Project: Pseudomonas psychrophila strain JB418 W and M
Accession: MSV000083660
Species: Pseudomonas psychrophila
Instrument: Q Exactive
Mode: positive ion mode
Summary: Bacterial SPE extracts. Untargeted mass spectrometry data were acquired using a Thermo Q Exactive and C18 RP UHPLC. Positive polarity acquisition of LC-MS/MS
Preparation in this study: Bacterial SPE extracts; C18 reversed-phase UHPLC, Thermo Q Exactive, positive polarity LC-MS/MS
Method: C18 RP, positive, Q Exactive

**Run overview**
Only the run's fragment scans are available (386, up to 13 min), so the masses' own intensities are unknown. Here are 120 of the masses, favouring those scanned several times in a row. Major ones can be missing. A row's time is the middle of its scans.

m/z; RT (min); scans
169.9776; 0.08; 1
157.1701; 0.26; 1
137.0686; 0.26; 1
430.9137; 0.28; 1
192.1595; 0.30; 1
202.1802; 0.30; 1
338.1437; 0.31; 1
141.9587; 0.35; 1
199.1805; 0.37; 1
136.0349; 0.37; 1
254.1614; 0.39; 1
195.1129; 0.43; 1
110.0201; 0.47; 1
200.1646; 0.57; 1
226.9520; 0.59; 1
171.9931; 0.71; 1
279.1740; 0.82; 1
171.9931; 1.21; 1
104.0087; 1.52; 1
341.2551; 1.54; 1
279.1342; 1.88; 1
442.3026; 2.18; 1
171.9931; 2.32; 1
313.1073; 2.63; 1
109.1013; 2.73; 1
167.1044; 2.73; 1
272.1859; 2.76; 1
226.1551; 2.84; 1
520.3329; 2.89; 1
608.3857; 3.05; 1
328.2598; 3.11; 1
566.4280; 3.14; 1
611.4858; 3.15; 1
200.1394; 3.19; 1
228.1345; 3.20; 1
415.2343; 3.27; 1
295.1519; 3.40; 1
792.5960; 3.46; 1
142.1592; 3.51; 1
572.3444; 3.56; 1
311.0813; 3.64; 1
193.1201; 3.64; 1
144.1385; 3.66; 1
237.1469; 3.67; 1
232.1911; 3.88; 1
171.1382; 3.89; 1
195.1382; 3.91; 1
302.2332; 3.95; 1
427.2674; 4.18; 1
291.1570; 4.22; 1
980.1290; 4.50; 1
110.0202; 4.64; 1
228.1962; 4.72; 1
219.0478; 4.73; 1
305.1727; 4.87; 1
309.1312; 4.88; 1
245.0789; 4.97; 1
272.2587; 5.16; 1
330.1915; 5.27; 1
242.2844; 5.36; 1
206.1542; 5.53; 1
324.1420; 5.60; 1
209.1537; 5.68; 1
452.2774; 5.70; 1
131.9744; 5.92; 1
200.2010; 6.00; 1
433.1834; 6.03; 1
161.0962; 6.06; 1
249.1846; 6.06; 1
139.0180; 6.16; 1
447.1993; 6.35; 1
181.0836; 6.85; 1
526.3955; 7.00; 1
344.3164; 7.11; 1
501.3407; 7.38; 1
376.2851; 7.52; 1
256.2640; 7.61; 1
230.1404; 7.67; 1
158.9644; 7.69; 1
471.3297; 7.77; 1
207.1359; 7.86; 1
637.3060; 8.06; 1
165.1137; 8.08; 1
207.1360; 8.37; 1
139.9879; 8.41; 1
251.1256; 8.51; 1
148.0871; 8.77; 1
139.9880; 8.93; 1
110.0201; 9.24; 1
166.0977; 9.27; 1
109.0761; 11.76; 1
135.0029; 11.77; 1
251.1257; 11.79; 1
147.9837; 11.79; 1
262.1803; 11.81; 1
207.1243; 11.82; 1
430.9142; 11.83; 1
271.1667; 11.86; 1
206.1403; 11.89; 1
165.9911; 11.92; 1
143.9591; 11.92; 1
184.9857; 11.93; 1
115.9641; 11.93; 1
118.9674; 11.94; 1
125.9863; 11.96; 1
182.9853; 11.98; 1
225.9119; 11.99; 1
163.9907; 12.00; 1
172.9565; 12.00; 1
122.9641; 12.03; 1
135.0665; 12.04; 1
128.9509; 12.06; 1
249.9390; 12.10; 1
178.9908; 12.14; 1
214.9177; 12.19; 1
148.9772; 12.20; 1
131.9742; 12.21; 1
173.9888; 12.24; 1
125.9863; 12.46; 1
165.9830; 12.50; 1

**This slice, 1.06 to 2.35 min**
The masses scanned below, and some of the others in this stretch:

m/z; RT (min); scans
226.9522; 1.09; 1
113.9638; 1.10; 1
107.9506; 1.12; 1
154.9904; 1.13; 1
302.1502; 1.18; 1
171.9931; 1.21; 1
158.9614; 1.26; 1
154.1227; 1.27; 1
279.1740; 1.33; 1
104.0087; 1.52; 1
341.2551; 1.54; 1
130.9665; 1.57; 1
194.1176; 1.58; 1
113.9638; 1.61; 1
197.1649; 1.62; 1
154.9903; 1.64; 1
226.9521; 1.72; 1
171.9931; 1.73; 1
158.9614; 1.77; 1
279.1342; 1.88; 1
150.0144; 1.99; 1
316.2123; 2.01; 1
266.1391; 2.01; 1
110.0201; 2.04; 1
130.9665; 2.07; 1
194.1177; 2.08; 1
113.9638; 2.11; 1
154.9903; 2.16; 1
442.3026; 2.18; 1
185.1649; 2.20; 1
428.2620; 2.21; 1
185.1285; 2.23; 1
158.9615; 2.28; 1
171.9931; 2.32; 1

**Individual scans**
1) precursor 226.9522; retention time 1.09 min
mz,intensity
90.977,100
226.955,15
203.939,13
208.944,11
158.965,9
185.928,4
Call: Likely salt cluster ion.

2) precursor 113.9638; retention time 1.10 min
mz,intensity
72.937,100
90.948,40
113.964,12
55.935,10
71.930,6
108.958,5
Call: Likely inorganic or metal-containing ion.

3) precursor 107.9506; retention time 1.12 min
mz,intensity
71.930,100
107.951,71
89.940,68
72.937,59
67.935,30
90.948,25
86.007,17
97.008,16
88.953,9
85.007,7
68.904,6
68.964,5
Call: Likely inorganic or metal-containing ion.

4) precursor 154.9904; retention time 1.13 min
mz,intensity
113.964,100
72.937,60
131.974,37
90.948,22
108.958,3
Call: Likely inorganic or metal-containing ion.

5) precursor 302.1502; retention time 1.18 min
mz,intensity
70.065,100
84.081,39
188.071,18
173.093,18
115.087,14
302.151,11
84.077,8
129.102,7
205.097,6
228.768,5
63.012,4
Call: Tentatively prolyltryptophan, O=C(O)C(Cc1c[nH]c2ccccc12)NC(=O)C1CCCN1 or a related isomer (C16H19N3O3, [M+H]+). Likely class: Carboxylic acids and derivatives.
Fragment ions: 70.065 = C4H8N+; 84.081 = C5H10N+; 115.087 = C5H11N2O+; 129.102 = C6H13N2O+; 173.093 = C7H13N2O3+; 188.071 = C11H10NO2+; 205.097 = C11H13N2O2+; 302.151 = precursor

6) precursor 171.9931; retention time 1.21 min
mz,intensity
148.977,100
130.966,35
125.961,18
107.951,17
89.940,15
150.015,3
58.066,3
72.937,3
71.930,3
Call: Likely inorganic or metal-containing ion.

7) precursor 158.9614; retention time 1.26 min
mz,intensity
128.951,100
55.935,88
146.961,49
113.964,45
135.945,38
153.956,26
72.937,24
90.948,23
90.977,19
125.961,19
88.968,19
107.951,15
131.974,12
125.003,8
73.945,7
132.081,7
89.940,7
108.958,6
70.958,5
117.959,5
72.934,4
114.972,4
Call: Likely salt cluster ion.

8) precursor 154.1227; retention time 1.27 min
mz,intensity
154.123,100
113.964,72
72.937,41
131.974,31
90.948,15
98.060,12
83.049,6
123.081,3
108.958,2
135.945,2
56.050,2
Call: Composition C9H16NO+; not identified further. Much of the strong signal is not assigned to this ion.

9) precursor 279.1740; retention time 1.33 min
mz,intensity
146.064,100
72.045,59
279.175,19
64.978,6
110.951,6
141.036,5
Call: Tentative formulas, best first: C12H27N2O3S+ 0.54. If right, neutral C12H26N2O3S, [M+H]+. Under C12H27N2O3S+: peaks explained: 146.064 C6H12NOS+, 72.045 C3H6NO+.

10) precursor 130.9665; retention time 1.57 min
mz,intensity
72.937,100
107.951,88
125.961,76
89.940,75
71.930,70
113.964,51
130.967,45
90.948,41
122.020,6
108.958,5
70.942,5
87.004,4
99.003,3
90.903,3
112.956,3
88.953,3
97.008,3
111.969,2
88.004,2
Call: Likely inorganic or metal-containing ion.

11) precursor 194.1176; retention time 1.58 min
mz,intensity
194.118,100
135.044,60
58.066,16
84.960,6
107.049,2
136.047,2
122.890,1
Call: Tentatively (4-carboxyphenyl)methyl-trimethylazanium, C[N+](C)(C)Cc1ccc(C(=O)O)cc1 (C11H16NO2, [M]+).
Fragment ions: 58.066 = C3H8N+; 135.044 = C8H7O2+; 194.118 = precursor
Candidates for C11H16NO2 [M]+, with the chance of each: 0.57 (4-carboxyphenyl)methyl-trimethylazanium, C[N+](C)(C)Cc1ccc(C(=O)O)cc1; 0.06 (3-carboxyphenyl)methyl-trimethylazanium, C[N+](C)(C)Cc1cccc(C(=O)O)c1; 0.37 something else

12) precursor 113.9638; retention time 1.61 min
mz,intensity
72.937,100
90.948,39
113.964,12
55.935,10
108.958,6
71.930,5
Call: Likely inorganic or metal-containing ion.

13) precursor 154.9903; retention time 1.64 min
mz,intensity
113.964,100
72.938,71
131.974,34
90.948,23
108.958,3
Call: Likely inorganic or metal-containing ion.

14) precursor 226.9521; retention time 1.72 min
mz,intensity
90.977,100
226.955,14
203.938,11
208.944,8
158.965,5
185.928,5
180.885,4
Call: Likely salt cluster ion.

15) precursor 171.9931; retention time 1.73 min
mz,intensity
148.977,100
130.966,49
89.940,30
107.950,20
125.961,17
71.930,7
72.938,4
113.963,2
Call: Likely inorganic or metal-containing ion.

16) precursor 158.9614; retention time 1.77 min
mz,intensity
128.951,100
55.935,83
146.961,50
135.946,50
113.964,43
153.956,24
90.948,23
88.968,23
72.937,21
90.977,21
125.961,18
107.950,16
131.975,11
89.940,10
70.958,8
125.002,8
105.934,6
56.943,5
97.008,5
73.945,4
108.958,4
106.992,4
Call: Likely salt cluster ion.

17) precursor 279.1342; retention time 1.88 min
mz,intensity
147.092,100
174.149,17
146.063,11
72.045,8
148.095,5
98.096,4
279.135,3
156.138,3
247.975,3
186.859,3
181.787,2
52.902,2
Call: Tentatively alpha-ribazole, Cc1cc2ncn(C3OC(CO)C(O)C3O)c2cc1C (C14H18N2O4, [M+H]+). Likely class: Nucleoside and nucleotide analogues.
Fragment ions: 72.045 = C3H6NO+; 147.092 = C9H11N2+; 279.135 = precursor
Candidates for C14H18N2O4 [M+H]+, with the chance of each: 0.51 alpha-ribazole, Cc1cc2ncn(C3OC(CO)C(O)C3O)c2cc1C; 0.49 something else

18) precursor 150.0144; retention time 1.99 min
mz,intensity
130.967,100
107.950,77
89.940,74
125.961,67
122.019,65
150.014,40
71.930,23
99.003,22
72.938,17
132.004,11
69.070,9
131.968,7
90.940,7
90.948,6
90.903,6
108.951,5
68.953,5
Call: Likely inorganic or metal-containing ion.

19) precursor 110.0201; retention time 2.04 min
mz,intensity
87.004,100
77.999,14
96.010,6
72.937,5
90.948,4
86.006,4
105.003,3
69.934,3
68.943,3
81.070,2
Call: Likely inorganic or metal-containing ion. A better scan would help confirm this.

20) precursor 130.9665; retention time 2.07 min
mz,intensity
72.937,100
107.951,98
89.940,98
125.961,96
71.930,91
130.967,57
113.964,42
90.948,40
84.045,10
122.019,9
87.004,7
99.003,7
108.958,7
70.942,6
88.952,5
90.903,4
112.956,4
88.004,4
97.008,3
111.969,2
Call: Likely inorganic or metal-containing ion.

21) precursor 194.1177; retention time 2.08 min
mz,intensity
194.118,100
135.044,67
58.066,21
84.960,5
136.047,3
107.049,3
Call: Tentatively (4-carboxyphenyl)methyl-trimethylazanium, C[N+](C)(C)Cc1ccc(C(=O)O)cc1 (C11H16NO2, [M]+).
Fragment ions: 58.066 = C3H8N+; 107.049 = C7H7O+; 135.044 = C8H7O2+; 194.118 = precursor
Candidates for C11H16NO2 [M]+, with the chance of each: 0.57 (4-carboxyphenyl)methyl-trimethylazanium, C[N+](C)(C)Cc1ccc(C(=O)O)cc1; 0.06 (3-carboxyphenyl)methyl-trimethylazanium, C[N+](C)(C)Cc1cccc(C(=O)O)c1; 0.37 something else

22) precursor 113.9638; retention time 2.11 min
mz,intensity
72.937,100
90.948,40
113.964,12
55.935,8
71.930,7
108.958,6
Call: Likely inorganic or metal-containing ion.

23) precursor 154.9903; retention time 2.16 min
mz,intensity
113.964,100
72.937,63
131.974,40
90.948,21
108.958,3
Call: Likely inorganic or metal-containing ion.

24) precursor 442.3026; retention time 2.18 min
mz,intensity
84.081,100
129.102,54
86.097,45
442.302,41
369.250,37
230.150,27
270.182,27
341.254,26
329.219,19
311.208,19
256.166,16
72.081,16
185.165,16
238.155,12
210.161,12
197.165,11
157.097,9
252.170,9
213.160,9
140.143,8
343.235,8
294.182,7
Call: Low-mass fragments fit 157.097 C7H13N2O2+, 140.143 C9H18N+, 129.102 C6H13N2O+, 86.097 C5H12N+, 84.081 C5H10N+, 72.081 C4H10N+. Commonly read as 86.097 (leucine or isoleucine immonium), 84.081 (lysine or pipecolate immonium), though other structures fit. Tentative formulas, best first: C21H40N5O5+ 0.46.

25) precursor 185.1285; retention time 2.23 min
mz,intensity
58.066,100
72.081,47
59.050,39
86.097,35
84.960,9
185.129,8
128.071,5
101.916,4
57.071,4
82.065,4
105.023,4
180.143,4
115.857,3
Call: Ion C9H17N2O2+, likely [M+H]+ of C9H16N2O2; structure open.
Fragment ions: 58.066 = C3H8N+; 59.050 = C3H7O+; 72.081 = C4H10N+; 86.097 = C5H12N+; 128.071 = C6H10NO2+; 185.129 = precursor
Candidates for C9H16N2O2 [M+H]+, with the chance of each: 0.17 3,3-dimethyl-6-propan-2-ylpiperazine-2,5-dione, CC(C)C1NC(=O)C(C)(C)NC1=O; 0.83 something else

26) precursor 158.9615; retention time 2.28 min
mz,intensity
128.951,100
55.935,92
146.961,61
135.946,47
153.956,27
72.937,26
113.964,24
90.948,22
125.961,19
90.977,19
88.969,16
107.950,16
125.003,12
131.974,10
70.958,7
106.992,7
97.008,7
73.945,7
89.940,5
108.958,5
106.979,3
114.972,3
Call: Likely salt cluster ion.

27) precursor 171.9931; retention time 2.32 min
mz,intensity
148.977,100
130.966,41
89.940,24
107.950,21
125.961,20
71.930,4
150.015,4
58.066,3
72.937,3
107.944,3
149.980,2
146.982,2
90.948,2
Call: Likely inorganic or metal-containing ion.

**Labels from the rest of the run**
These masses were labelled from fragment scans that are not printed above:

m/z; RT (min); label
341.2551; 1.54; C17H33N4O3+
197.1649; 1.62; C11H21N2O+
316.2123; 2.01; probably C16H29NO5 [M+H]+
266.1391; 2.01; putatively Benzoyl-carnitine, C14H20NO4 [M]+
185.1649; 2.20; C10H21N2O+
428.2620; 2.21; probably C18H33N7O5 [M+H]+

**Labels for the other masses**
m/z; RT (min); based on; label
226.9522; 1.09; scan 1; probably a salt cluster ion
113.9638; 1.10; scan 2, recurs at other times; probably an inorganic or metal-containing ion (perhaps background, or a peak's tail)
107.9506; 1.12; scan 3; probably an inorganic or metal-containing ion
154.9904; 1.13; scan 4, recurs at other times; probably an inorganic or metal-containing ion (perhaps background, or a peak's tail)
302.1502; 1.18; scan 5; tentatively prolyltryptophan or an isomer, C16H19N3O3 [M+H]+
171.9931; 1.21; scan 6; probably an inorganic or metal-containing ion
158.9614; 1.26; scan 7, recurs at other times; probably a salt cluster ion (perhaps background, or a peak's tail)
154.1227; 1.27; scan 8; probably C9H16NO+ (the spectrum may be mixed)
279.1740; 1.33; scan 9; unassigned
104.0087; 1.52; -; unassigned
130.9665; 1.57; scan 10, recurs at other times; probably an inorganic or metal-containing ion (perhaps background, or a peak's tail)
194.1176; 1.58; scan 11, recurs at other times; tentatively (4-carboxyphenyl)methyl-trimethylazanium, C11H16NO2 [M]+, usually a lab contaminant (perhaps background, or a peak's tail)
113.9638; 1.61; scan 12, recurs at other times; probably an inorganic or metal-containing ion (perhaps background, or a peak's tail)
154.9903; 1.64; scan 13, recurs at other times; probably an inorganic or metal-containing ion (perhaps background, or a peak's tail)
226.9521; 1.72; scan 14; probably a salt cluster ion
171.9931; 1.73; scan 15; probably an inorganic or metal-containing ion
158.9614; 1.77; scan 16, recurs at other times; probably a salt cluster ion (perhaps background, or a peak's tail)
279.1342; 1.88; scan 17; tentatively alpha-ribazole, C14H18N2O4 [M+H]+
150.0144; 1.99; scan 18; probably an inorganic or metal-containing ion
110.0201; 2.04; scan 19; probably an inorganic or metal-containing ion
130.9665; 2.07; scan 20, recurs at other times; probably an inorganic or metal-containing ion (perhaps background, or a peak's tail)
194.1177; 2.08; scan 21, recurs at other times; tentatively (4-carboxyphenyl)methyl-trimethylazanium, C11H16NO2 [M]+, usually a lab contaminant (perhaps background, or a peak's tail)
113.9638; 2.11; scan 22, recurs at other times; probably an inorganic or metal-containing ion (perhaps background, or a peak's tail)
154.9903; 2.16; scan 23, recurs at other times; probably an inorganic or metal-containing ion (perhaps background, or a peak's tail)
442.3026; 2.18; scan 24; unassigned
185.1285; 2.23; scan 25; probably C9H16N2O2 [M+H]+
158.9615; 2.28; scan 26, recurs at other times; probably a salt cluster ion (perhaps background, or a peak's tail)
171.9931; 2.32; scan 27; probably an inorganic or metal-containing ion